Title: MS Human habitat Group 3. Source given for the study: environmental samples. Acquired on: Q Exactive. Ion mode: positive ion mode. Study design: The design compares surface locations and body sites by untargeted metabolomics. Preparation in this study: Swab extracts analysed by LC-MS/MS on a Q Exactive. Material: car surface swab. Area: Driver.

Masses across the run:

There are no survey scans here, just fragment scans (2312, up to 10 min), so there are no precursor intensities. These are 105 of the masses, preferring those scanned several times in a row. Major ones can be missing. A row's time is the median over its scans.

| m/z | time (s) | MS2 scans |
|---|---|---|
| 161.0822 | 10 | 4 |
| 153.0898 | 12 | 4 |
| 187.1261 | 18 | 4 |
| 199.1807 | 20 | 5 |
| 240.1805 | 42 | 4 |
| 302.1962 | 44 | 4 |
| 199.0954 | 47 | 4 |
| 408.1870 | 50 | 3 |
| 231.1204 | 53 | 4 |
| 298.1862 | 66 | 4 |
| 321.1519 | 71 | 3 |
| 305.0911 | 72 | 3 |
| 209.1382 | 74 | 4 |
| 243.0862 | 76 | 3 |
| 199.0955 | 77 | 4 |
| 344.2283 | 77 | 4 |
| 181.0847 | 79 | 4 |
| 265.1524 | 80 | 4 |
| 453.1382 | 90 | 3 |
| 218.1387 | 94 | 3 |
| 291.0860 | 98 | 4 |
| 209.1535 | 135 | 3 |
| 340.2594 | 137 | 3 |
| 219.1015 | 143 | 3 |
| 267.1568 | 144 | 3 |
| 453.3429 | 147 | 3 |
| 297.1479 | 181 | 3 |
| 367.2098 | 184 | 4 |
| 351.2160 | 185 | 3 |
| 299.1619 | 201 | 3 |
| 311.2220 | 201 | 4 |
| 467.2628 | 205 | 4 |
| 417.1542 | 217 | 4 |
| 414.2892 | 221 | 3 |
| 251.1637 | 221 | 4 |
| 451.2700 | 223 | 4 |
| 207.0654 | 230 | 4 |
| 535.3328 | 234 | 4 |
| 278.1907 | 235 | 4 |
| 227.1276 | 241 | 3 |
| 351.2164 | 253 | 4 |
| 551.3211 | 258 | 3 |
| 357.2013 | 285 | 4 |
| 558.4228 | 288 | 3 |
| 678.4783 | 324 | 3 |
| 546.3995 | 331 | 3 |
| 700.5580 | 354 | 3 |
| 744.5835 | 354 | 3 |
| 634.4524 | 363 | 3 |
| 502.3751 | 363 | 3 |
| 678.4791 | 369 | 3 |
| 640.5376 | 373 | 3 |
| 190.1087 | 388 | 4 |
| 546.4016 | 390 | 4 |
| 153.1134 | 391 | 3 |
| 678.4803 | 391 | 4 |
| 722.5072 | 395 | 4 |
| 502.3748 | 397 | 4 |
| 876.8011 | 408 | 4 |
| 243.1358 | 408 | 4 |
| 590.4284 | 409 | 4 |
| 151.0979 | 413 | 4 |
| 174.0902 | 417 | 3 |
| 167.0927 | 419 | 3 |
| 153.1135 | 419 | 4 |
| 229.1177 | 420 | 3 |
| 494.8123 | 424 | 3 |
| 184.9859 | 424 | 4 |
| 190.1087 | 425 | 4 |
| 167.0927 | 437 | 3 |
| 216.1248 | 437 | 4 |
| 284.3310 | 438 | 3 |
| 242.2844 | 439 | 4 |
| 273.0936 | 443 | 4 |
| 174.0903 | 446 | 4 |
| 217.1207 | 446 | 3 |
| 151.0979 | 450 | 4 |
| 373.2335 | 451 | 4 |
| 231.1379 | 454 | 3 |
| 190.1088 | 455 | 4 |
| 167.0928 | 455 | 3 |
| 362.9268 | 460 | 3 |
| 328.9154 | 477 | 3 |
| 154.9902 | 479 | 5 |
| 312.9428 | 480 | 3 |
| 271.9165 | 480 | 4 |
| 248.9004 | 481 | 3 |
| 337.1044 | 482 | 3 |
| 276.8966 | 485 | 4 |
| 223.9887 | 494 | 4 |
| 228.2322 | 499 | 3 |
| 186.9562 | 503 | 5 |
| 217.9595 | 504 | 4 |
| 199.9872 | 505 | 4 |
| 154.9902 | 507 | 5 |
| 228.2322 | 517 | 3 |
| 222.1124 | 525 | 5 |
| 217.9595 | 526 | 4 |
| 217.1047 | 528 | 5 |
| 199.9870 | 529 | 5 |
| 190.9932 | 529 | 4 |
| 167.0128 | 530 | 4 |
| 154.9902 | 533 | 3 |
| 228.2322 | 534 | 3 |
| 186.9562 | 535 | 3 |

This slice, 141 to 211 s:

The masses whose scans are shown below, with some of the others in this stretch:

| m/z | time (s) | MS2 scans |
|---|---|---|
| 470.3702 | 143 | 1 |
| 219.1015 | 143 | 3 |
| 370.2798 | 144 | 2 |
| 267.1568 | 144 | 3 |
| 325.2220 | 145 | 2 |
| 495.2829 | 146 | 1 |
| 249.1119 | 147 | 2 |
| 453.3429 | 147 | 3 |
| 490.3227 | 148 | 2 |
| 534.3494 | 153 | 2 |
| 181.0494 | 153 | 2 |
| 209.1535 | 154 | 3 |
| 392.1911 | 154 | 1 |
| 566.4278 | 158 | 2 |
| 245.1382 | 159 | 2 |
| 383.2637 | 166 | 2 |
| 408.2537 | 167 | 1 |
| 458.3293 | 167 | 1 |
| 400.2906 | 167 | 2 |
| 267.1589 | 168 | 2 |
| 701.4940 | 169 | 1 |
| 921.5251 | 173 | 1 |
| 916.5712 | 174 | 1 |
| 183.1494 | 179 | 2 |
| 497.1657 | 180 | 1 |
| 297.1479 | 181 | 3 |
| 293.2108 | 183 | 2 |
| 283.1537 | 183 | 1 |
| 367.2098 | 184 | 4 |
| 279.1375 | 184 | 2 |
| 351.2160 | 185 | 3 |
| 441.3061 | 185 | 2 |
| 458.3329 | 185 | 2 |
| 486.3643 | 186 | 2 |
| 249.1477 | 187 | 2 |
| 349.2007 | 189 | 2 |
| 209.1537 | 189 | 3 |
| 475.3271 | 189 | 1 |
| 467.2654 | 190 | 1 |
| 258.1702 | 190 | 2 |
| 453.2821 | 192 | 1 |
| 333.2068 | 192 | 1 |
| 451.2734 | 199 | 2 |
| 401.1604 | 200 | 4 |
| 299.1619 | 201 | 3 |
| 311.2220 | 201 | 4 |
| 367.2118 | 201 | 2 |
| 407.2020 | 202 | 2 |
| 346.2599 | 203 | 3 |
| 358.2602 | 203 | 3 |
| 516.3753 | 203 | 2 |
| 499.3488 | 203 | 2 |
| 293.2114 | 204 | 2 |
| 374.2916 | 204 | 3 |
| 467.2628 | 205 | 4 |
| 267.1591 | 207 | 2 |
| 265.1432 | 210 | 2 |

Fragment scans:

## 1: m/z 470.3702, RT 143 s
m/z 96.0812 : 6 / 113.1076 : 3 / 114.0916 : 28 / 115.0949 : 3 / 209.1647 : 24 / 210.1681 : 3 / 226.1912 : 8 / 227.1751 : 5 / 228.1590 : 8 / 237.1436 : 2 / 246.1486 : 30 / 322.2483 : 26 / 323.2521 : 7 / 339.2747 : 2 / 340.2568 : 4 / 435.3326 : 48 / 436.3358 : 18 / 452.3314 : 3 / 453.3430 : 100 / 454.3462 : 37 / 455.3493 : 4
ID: Tentatively O=C1CCCCCNC(=O)CCCCCNC(=O)CCCCCNC(=O)CCCCCN1 (C24H44N4O4, [M+NH4]+).
Annotated peaks:
m/z 453.3430 C24H45N4O4+ loss of NH3
m/z 435.3326 C24H43N4O3+ loss of H2O + NH3
m/z 322.2483 C18H32N3O2+ loss of C6H16N2O2
m/z 246.1486 C15H20NO2+
m/z 228.1590 C12H22NO3+
m/z 227.1751 C12H23N2O2+
m/z 226.1912 C12H24N3O+
m/z 209.1647 C12H21N2O+
m/z 114.0916 C6H12NO+
m/z 96.0812 C6H10N+
Ranked candidates for C24H44N4O4 [M+NH4]+:
O=C1CCCCCNC(=O)CCCCCNC(=O)CCCCCNC(=O)CCCCCN1 (60%)
none of these (40%)

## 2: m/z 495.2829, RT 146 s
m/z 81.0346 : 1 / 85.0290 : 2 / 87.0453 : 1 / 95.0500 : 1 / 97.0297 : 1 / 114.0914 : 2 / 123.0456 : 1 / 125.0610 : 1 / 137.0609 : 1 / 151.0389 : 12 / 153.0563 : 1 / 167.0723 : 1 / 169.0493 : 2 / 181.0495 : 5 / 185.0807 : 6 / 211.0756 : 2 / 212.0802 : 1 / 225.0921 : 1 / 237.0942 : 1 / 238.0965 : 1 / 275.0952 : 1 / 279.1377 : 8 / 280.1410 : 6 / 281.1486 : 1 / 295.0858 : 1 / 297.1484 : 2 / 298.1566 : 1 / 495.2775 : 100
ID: Low-mass fragments fit 114.0914 C6H12NO+, 85.0290 C4H5O2+.

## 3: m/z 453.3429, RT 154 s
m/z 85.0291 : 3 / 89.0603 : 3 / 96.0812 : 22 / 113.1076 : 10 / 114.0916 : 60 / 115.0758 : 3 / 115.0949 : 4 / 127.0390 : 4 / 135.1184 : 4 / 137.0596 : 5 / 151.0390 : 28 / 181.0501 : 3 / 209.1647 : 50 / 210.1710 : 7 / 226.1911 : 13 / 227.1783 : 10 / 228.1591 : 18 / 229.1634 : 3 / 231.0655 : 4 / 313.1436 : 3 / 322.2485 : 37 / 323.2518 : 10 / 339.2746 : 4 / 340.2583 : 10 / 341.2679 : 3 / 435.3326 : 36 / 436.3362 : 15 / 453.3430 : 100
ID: Elutes with scan 1, and together they fit one molecule, C24H44N4O4, as [M+NH4]+ there and [M+H]+ here. That would make the ion C24H45N4O4+.
Annotated peaks:
m/z 453.3430 C24H45N4O4+ (precursor)
m/z 435.3326 C24H43N4O3+ loss of H2O
m/z 341.2679 C20H37O4+ loss of C4H8N4
m/z 340.2583 C18H34N3O3+ loss of C6H11NO
m/z 339.2746 C18H35N4O2+ loss of C6H10O2
m/z 322.2485 C18H32N3O2+ loss of C6H13NO2
m/z 231.0655 C13H11O4+
m/z 228.1591 C12H22NO3+
m/z 226.1911 C12H24N3O+
m/z 209.1647 C12H21N2O+
m/z 151.0390 C8H7O3+
m/z 137.0596 C8H9O2+
m/z 127.0390 C6H7O3+
m/z 115.0758 C6H11O2+
m/z 114.0916 C6H12NO+
m/z 113.1076 C6H13N2+
m/z 96.0812 C6H10N+
m/z 85.0291 C4H5O2+

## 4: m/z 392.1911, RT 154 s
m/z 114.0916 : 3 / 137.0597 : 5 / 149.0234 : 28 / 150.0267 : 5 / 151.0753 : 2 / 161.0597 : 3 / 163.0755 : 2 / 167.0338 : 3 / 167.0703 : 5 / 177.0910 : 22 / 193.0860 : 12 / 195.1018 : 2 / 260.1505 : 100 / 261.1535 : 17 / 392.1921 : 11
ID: Likely magnesium adduct ion: MgC16H33N2O5Cl+.

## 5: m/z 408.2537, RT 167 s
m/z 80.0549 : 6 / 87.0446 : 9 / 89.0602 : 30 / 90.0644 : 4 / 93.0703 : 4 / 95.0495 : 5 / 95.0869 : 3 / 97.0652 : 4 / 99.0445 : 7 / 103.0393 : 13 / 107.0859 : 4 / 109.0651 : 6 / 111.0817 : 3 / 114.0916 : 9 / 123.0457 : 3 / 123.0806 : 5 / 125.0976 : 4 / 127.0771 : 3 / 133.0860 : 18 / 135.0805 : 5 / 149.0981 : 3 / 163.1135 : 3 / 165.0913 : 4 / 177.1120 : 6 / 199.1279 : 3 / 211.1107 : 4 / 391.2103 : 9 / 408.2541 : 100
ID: Low-mass fragments fit 135.0805 C9H11O+, 123.0806 C8H11O+, 114.0916 C6H12NO+, 109.0651 C7H9O+, 107.0859 C8H11+, 103.0393 C4H7O3+, 99.0445 C5H7O2+, 97.0652 C6H9O+, 95.0495 C6H7O+, 93.0703 C7H9+, 89.0602 C4H9O2+, 87.0446 C4H7O2+. Often a marker: 89.0602 (polyethylene glycol unit); isomers are possible.

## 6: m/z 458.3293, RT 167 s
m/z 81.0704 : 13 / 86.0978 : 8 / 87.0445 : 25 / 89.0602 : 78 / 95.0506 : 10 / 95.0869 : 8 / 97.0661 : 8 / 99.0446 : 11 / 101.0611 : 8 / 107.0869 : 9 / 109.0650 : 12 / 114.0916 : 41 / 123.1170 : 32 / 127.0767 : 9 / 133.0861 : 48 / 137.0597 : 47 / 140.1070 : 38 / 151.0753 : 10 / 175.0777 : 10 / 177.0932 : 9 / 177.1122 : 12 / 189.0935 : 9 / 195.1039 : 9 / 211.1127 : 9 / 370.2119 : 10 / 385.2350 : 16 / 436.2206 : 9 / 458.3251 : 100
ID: Low-mass fragments fit 140.1070 C8H14NO+, 123.1170 C9H15+, 114.0916 C6H12NO+, 109.0650 C7H9O+, 99.0446 C5H7O2+, 89.0602 C4H9O2+, 87.0445 C4H7O2+, 81.0704 C6H9+. Often a marker: 89.0602 (polyethylene glycol unit); isomers are possible.

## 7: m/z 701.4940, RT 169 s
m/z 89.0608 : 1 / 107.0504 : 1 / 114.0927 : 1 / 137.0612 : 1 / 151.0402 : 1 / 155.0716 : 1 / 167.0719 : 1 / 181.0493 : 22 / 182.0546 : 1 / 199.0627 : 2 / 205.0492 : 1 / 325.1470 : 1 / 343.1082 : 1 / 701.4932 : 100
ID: C36H66N6NaO6+; most likely C36H66N6O6 as [M+Na]+. No structure assigned. Class: Lactams. Another ion of the same compound would help confirm this.

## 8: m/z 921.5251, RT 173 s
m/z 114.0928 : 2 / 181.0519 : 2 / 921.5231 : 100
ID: Tentative composition C40H82NaO21+. Another ion of the same compound would help confirm this.

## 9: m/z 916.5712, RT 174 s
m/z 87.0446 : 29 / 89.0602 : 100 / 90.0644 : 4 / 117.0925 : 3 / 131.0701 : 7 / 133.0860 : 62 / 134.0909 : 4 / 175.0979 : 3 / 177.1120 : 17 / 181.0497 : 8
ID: Likely OCCOCCOCCOCCOCCOCCOCCOCCOCCOCCOCCOCCOCCOCCOCCOCCOCCOCCOCCOCCO (C40H82O21, [M+NH4]+). Class: Organooxygen compounds.
Annotated peaks:
m/z 181.0497 C9H9O4+
m/z 177.1120 C8H17O4+ (piece *CCOCCOCCOCCO)
m/z 131.0701 C6H11O3+
m/z 89.0602 C4H9O2+ (piece *CCOCCO)
m/z 87.0446 C4H7O2+
Ranked candidates for C40H82O21 [M+NH4]+:
OCCOCCOCCOCCOCCOCCOCCOCCOCCOCCOCCOCCOCCOCCOCCOCCOCCOCCOCCOCCO (77%)
none of these (23%)

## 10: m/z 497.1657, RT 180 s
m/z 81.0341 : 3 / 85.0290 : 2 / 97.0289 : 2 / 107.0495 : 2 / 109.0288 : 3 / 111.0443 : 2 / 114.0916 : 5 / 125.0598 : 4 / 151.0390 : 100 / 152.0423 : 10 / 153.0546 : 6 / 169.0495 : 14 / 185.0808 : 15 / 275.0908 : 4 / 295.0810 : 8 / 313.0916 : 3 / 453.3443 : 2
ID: [M+H]+ of C23H28O12; a weak lead is COc1cc(C(=O)OCC2OC(Oc3cc(OC)c(OC)c(OC)c3)C(O)C(O)C2O)ccc1O or something close to it. Class: Tannins.
Annotated peaks:
m/z 295.0810 C14H15O7+
m/z 185.0808 C9H13O4+
m/z 169.0495 C8H9O4+
m/z 153.0546 C8H9O3+
m/z 151.0390 C8H7O3+
m/z 125.0598 C7H9O2+

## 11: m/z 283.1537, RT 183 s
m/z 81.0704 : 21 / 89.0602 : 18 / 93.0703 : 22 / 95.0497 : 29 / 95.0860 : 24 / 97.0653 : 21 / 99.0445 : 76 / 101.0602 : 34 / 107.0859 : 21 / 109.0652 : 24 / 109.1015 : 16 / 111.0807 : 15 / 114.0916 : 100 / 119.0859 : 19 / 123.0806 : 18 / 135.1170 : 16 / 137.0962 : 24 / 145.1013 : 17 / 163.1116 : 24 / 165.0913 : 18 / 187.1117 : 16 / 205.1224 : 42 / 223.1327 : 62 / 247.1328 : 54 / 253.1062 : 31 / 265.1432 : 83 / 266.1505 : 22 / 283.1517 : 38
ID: C15H23O5+; most likely C15H22O5 as [M+H]+. No structure assigned.
Annotated peaks:
m/z 283.1517 C15H23O5+ (precursor)
m/z 266.1505 C15H22O4+•
m/z 265.1432 C15H21O4+ loss of H2O
m/z 253.1062 C13H17O5+ loss of C2H6
m/z 247.1328 C15H19O3+ loss of 2 H2O
m/z 223.1327 C13H19O3+ loss of C2H4O2
m/z 205.1224 C13H17O2+ loss of C2H6O3
m/z 187.1117 C13H15O+
m/z 165.0913 C10H13O2+ loss of C5H10O3
m/z 163.1116 C11H15O+ loss of C4H8O4
m/z 145.1013 C11H13+ loss of C4H10O5
m/z 137.0962 C9H13O+ loss of C6H10O4
m/z 135.1170 C10H15+ loss of C5H8O5
m/z 123.0806 C8H11O+ loss of C7H12O4
m/z 119.0859 C9H11+ loss of C6H12O5
m/z 111.0807 C7H11O+ loss of C8H12O4
m/z 109.1015 C8H13+ loss of C7H10O5
m/z 109.0652 C7H9O+ loss of C8H14O4
m/z 107.0859 C8H11+ loss of C7H12O5
m/z 101.0602 C5H9O2+ loss of C10H14O3
m/z 99.0445 C5H7O2+ loss of C10H16O3
m/z 97.0653 C6H9O+ loss of C9H14O4
m/z 95.0860 C7H11+ loss of C8H12O5
m/z 95.0497 C6H7O+ loss of C9H16O4
m/z 93.0703 C7H9+ loss of C8H14O5
m/z 89.0602 C4H9O2+ loss of C11H14O3
m/z 81.0704 C6H9+
Ranked candidates for C15H22O5 [M+H]+:
artemisinin, CC1CCC2C(C)C(=O)OC3OC4(C)CCC1C32OO4 (11%)
CC(C=CC1(O)C2(C)COC1(C)CC(O)C2)=CC(=O)O (8%)
CC1CCC2C3(COC4OC5(C)CCC1C42OO5)CO3 (4%)
Merulin C, (rel)-, CC1(C)C=CC(=O)C2(C)OOC3CC12CCC3(O)CO (4%)
none of these (73%)

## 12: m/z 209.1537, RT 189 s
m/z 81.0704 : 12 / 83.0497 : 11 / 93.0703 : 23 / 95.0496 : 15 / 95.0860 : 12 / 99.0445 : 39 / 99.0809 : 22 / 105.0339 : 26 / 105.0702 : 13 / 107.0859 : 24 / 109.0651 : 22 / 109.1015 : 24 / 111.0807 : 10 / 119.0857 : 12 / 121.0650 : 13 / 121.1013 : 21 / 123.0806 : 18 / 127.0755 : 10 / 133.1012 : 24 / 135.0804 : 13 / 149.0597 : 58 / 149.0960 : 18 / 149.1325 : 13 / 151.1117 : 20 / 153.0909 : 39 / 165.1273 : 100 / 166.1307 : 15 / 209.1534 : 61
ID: C13H21O2+; most likely C13H20O2 as [M+H]+. No structure assigned.
Annotated peaks:
m/z 209.1534 C13H21O2+ (precursor)
m/z 165.1273 C11H17O+ loss of C2H4O
m/z 153.0909 C9H13O2+ loss of C4H8
m/z 151.1117 C10H15O+ loss of C3H6O
m/z 149.1325 C11H17+ loss of C2H4O2
m/z 149.0960 C10H13O+ loss of C3H8O
m/z 135.0804 C9H11O+ loss of C4H10O
m/z 127.0755 C7H11O2+ loss of C6H10
m/z 123.0806 C8H11O+ loss of C5H10O
m/z 121.1013 C9H13+ loss of C4H8O2
m/z 121.0650 C8H9O+ loss of C5H12O
m/z 119.0857 C9H11+ loss of C4H10O2
m/z 111.0807 C7H11O+ loss of C6H10O
m/z 109.1015 C8H13+ loss of C5H8O2
m/z 109.0651 C7H9O+ loss of C6H12O
m/z 107.0859 C8H11+ loss of C5H10O2
m/z 105.0702 C8H9+ loss of C5H12O2
m/z 105.0339 C7H5O+
m/z 99.0809 C6H11O+ loss of C7H10O
m/z 99.0445 C5H7O2+ loss of C8H14
m/z 95.0860 C7H11+ loss of C6H10O2
m/z 95.0496 C6H7O+ loss of C7H14O
m/z 93.0703 C7H9+ loss of C6H12O2
m/z 83.0497 C5H7O+ loss of C8H14O
m/z 81.0704 C6H9+ loss of C7H12O2

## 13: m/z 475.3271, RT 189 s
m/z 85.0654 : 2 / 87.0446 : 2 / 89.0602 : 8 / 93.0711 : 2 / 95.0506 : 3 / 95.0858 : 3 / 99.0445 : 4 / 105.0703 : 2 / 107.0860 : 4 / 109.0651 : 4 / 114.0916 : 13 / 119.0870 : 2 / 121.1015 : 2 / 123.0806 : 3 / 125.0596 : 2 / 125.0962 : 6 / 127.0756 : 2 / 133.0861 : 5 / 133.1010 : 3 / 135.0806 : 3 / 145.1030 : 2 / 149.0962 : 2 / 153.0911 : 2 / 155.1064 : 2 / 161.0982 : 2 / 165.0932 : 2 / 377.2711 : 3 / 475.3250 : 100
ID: Low-mass fragments fit 149.0962 C10H13O+, 135.0806 C9H11O+, 127.0756 C7H11O2+, 125.0962 C8H13O+, 123.0806 C8H11O+, 121.1015 C9H13+, 114.0916 C6H12NO+, 109.0651 C7H9O+, 107.0860 C8H11+, 105.0703 C8H9+, 99.0445 C5H7O2+, 95.0858 C7H11+, 89.0602 C4H9O2+, 87.0446 C4H7O2+, 85.0654 C5H9O+. Often a marker: 89.0602 (polyethylene glycol unit); isomers are possible.

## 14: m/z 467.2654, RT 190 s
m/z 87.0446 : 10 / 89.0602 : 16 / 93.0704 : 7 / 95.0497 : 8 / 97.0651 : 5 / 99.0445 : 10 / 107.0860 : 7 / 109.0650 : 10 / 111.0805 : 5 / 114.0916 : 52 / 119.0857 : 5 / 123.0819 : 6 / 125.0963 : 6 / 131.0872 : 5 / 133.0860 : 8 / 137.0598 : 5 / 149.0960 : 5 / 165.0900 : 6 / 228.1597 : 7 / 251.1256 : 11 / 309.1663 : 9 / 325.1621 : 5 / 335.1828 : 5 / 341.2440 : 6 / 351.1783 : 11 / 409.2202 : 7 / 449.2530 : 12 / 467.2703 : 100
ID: Low-mass fragments fit 149.0960 C10H13O+, 125.0963 C8H13O+, 119.0857 C9H11+, 114.0916 C6H12NO+, 111.0805 C7H11O+, 109.0650 C7H9O+, 107.0860 C8H11+, 99.0445 C5H7O2+, 97.0651 C6H9O+, 95.0497 C6H7O+, 93.0704 C7H9+, 89.0602 C4H9O2+, 87.0446 C4H7O2+. Often a marker: 89.0602 (polyethylene glycol unit); isomers are possible.

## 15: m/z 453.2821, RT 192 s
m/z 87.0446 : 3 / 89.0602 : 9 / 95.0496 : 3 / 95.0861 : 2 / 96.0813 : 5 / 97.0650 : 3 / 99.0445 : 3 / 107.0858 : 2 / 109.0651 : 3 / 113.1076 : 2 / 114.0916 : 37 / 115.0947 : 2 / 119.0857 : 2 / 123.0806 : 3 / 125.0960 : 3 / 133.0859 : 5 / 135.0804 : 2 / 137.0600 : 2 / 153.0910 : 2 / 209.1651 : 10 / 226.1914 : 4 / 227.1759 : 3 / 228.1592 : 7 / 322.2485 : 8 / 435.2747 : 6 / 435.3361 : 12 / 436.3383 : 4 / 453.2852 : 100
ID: Low-mass fragments fit 135.0804 C9H11O+, 123.0806 C8H11O+, 119.0857 C9H11+, 114.0916 C6H12NO+, 113.1076 C6H13N2+, 109.0651 C7H9O+, 107.0858 C8H11+, 99.0445 C5H7O2+, 97.0650 C6H9O+, 96.0813 C6H10N+, 95.0861 C7H11+, 95.0496 C6H7O+, 89.0602 C4H9O2+, 87.0446 C4H7O2+. Often a marker: 89.0602 (polyethylene glycol unit); isomers are possible.

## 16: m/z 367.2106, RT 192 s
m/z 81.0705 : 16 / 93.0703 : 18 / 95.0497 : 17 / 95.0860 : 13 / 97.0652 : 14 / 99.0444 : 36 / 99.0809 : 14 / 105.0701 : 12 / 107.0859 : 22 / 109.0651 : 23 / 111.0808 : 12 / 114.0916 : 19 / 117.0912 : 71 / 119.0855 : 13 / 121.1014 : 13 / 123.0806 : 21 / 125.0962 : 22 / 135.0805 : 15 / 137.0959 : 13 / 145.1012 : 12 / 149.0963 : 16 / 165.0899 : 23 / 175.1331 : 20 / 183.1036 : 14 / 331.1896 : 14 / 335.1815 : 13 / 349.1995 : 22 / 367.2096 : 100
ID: Losses from the precursor: H2O to 349.1995, 2 H2O to 331.1896. Low-mass fragments fit 149.0963 C10H13O+, 145.1012 C11H13+, 135.0805 C9H11O+, 125.0962 C8H13O+, 123.0806 C8H11O+, 121.1014 C9H13+, 119.0855 C9H11+, 117.0912 C6H13O2+, 114.0916 C6H12NO+, 111.0808 C7H11O+, 109.0651 C7H9O+, 107.0859 C8H11+, 105.0701 C8H9+, 99.0809 C6H11O+, 99.0444 C5H7O2+, 97.0652 C6H9O+, 95.0860 C7H11+, 95.0497 C6H7O+, 93.0703 C7H9+, 81.0705 C6H9+.

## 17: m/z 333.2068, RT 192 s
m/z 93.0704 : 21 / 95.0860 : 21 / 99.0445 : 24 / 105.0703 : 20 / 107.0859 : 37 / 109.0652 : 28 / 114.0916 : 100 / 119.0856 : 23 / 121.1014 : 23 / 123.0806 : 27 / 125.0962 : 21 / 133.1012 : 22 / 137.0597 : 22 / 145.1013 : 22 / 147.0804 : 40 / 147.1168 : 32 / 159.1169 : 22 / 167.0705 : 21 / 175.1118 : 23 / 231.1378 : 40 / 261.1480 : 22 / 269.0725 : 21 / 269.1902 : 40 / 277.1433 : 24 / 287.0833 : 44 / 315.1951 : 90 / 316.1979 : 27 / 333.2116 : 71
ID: Losses from the precursor: CH2O2 + H2O to 269.1902. Low-mass fragments fit 159.1169 C12H15+, 147.1168 C11H15+, 145.1013 C11H13+, 125.0962 C8H13O+, 123.0806 C8H11O+, 121.1014 C9H13+, 119.0856 C9H11+, 114.0916 C6H12NO+, 109.0652 C7H9O+, 107.0859 C8H11+, 105.0703 C8H9+, 99.0445 C5H7O2+, 95.0860 C7H11+, 93.0704 C7H9+.

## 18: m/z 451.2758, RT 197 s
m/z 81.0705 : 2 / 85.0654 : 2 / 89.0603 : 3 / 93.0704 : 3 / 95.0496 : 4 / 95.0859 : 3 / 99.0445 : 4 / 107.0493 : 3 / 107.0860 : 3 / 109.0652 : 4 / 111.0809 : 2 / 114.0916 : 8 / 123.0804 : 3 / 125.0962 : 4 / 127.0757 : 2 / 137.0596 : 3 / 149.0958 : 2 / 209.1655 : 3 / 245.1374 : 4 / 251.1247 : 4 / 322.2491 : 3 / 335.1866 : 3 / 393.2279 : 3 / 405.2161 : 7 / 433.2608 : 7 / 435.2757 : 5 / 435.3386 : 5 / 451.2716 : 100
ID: Low-mass fragments fit 127.0757 C7H11O2+, 125.0962 C8H13O+, 123.0804 C8H11O+, 114.0916 C6H12NO+, 111.0809 C7H11O+, 109.0652 C7H9O+, 107.0860 C8H11+, 107.0493 C7H7O+, 99.0445 C5H7O2+, 95.0859 C7H11+, 95.0496 C6H7O+, 93.0704 C7H9+, 89.0603 C4H9O2+, 85.0654 C5H9O+, 81.0705 C6H9+. Often a marker: 89.0603 (polyethylene glycol unit); isomers are possible.

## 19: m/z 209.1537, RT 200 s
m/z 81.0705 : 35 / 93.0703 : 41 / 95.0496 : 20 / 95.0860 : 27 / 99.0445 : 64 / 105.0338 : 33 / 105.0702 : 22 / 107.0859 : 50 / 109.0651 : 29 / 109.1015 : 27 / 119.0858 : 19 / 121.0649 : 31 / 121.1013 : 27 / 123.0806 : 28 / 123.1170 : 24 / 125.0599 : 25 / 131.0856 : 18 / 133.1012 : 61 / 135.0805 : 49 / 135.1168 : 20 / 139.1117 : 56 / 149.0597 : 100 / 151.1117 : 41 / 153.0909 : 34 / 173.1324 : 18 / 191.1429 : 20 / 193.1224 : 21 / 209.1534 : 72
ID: C13H21O2+; most likely C13H20O2 as [M+H]+. No structure assigned.
Annotated peaks:
m/z 209.1534 C13H21O2+ (precursor)
m/z 193.1224 C12H17O2+ loss of CH4
m/z 191.1429 C13H19O+ loss of H2O
m/z 173.1324 C13H17+ loss of 2 H2O
m/z 153.0909 C9H13O2+ loss of C4H8
m/z 151.1117 C10H15O+ loss of C3H6O
m/z 139.1117 C9H15O+ loss of C4H6O
m/z 135.1168 C10H15+ loss of C3H6O2
m/z 135.0805 C9H11O+ loss of C4H10O
m/z 131.0856 C10H11+
m/z 125.0599 C7H9O2+ loss of C6H12
m/z 123.1170 C9H15+ loss of C4H6O2
m/z 123.0806 C8H11O+ loss of C5H10O
m/z 121.1013 C9H13+ loss of C4H8O2
m/z 121.0649 C8H9O+ loss of C5H12O
m/z 119.0858 C9H11+ loss of C4H10O2
m/z 109.1015 C8H13+ loss of C5H8O2
m/z 109.0651 C7H9O+ loss of C6H12O
m/z 107.0859 C8H11+ loss of C5H10O2
m/z 105.0702 C8H9+ loss of C5H12O2
m/z 105.0338 C7H5O+
m/z 99.0445 C5H7O2+ loss of C8H14
m/z 95.0860 C7H11+ loss of C6H10O2
m/z 95.0496 C6H7O+ loss of C7H14O
m/z 93.0703 C7H9+ loss of C6H12O2
m/z 81.0705 C6H9+ loss of C7H12O2

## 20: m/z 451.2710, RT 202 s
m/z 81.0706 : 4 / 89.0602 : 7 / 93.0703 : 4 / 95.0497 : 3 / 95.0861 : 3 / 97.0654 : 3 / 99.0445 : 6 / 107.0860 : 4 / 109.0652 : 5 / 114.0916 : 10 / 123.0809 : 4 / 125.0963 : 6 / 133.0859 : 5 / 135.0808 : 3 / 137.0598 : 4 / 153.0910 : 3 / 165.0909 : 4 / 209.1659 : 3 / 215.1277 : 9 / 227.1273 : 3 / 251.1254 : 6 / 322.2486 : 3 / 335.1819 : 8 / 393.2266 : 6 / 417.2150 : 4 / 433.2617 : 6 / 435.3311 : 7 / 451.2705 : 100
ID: Losses from the precursor: H2O to 433.2617. Low-mass fragments fit 135.0808 C9H11O+, 125.0963 C8H13O+, 123.0809 C8H11O+, 114.0916 C6H12NO+, 109.0652 C7H9O+, 107.0860 C8H11+, 99.0445 C5H7O2+, 97.0654 C6H9O+, 95.0861 C7H11+, 95.0497 C6H7O+, 93.0703 C7H9+, 89.0602 C4H9O2+, 81.0706 C6H9+. Often a marker: 89.0602 (polyethylene glycol unit); isomers are possible.

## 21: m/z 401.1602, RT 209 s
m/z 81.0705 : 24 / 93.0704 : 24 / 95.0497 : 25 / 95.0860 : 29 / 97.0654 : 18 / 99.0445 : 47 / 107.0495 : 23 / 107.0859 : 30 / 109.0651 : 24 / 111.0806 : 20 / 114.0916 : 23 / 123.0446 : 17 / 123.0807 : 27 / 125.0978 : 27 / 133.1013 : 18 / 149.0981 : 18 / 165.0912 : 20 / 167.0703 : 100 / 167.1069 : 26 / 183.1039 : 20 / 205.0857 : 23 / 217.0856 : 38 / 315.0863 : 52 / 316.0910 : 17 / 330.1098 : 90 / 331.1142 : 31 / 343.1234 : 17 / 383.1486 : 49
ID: Tentative composition C22H25O7+.
Annotated peaks:
m/z 383.1486 C22H23O6+ loss of H2O
m/z 330.1098 C18H18O6+•
m/z 315.0863 C17H15O6+ loss of C5H10O
m/z 217.0856 C13H13O3+ loss of C9H12O4
m/z 205.0857 C12H13O3+ loss of C10H12O4
m/z 167.1069 C10H15O2+
m/z 167.0703 C9H11O3+
m/z 165.0912 C10H13O2+
m/z 123.0807 C8H11O+
m/z 123.0446 C7H7O2+
m/z 111.0806 C7H11O+
m/z 109.0651 C7H9O+
m/z 107.0859 C8H11+
m/z 107.0495 C7H7O+
m/z 99.0445 C5H7O2+
m/z 97.0654 C6H9O+
m/z 95.0860 C7H11+
m/z 95.0497 C6H7O+
m/z 93.0704 C7H9+
m/z 81.0705 C6H9+

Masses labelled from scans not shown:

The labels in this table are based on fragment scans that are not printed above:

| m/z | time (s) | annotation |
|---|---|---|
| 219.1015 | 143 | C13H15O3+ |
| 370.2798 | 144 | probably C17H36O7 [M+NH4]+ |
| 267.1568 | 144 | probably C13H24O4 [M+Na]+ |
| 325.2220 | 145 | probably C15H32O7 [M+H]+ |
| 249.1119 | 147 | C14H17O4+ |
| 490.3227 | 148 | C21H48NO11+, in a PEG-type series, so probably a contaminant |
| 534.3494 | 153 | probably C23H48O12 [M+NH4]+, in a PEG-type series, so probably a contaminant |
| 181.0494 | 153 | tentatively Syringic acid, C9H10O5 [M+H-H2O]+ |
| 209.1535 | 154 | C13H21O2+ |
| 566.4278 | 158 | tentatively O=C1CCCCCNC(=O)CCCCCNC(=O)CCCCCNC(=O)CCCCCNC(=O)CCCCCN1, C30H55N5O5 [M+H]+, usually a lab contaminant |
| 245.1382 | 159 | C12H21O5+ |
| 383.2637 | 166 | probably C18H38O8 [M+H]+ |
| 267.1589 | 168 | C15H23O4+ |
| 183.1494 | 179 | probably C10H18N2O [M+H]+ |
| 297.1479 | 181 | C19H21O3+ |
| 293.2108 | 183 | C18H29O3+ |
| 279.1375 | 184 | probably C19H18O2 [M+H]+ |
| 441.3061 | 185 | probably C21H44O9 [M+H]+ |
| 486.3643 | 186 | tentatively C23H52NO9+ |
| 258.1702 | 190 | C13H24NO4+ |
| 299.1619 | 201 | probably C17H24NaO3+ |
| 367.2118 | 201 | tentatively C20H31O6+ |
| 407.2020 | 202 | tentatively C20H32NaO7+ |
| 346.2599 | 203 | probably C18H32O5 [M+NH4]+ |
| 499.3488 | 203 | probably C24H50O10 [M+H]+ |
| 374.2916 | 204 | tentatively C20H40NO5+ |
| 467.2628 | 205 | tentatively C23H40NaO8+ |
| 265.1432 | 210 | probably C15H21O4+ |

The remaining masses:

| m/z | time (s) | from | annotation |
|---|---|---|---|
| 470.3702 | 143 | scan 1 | tentatively O=C1CCCCCNC(=O)CCCCCNC(=O)CCCCCNC(=O)CCCCCN1, C24H44N4O4 [M+NH4]+, usually a lab contaminant |
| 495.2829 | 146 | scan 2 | unknown |
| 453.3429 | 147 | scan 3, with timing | probably [M+H]+ of the molecule that gives 470.3702 (tentatively O=C1CCCCCNC(=O)CCCCCNC(=O)CCCCCNC(=O)CCCCCN1), usually a lab contaminant |
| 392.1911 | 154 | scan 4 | probably a magnesium adduct ion |
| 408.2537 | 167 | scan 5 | unknown |
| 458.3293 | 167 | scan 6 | unknown |
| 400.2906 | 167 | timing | probably [M+NH4]+ of the molecule that gives 383.2637 (C18H38O8) |
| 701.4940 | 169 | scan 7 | probably C36H66N6O6 [M+Na]+ |
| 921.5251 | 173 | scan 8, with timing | probably [M+Na]+ of the molecule that gives 916.5712 (C40H82O21), usually a lab contaminant |
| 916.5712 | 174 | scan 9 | likely OCCOCCOCCOCCOCCOCCOCCOCCOCCOCCOCCOCCOCCOCCOCCOCCOCCOCCOCCOCCO, C40H82O21 [M+NH4]+, usually a lab contaminant |
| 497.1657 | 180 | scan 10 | tentatively COc1cc(C(=O)OCC2OC(Oc3cc(OC)c(OC)c(OC)c3)C(O)C(O)C2O)ccc1O or an isomer, C23H28O12 [M+H]+ |
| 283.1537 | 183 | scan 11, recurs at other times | probably C15H22O5 [M+H]+ (perhaps background, or a peak's tail) |
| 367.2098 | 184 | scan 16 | unknown |
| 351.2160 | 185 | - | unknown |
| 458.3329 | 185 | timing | probably [M+NH4]+ of the molecule that gives 441.3061 (C21H44O9) |
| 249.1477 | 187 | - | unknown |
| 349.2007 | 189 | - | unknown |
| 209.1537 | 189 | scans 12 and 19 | probably C13H20O2 [M+H]+ |
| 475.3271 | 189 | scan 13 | unknown |
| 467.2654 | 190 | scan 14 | unknown |
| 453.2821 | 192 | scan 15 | unknown |
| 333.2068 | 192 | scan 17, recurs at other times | unknown (perhaps background, or a peak's tail) |
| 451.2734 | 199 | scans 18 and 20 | unknown |
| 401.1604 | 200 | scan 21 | tentatively C22H25O7+ |
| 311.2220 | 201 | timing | probably [M+H-H2O]+ of the molecule that gives 346.2599 (C18H32O5) |
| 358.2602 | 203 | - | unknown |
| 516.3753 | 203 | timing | probably [M+NH4]+ of the molecule that gives 499.3488 (C24H50O10) |
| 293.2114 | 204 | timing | probably [M+H-2H2O]+ of the molecule that gives 346.2599 (C18H32O5) |
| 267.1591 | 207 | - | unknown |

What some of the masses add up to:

- At 143 s, 2 masses probably come from one molecule, tentatively O=C1CCCCCNC(=O)CCCCCNC(=O)CCCCCNC(=O)CCCCCN1 (C24H44N4O4), usually a lab contaminant: 470.3702 [M+NH4]+ and 453.3429 [M+H]+.
- At 166 s, 2 masses probably come from one molecule, C18H38O8: 383.2637 [M+H]+ and 400.2906 [M+NH4]+.
- At 174 s, 2 masses probably come from one molecule, likely OCCOCCOCCOCCOCCOCCOCCOCCOCCOCCOCCOCCOCCOCCOCCOCCOCCOCCOCCOCCO (C40H82O21), usually a lab contaminant: 916.5712 [M+NH4]+ and 921.5251 [M+Na]+.
- At 185 s, 2 masses probably come from one molecule, C21H44O9: 441.3061 [M+H]+ and 458.3329 [M+NH4]+.
- At 203 s, 3 masses probably come from one molecule, C18H32O5: 346.2599 [M+NH4]+, 311.2220 [M+H-H2O]+ and 293.2114 [M+H-2H2O]+.
- At 203 s, 2 masses probably come from one molecule, C24H50O10: 499.3488 [M+H]+ and 516.3753 [M+NH4]+.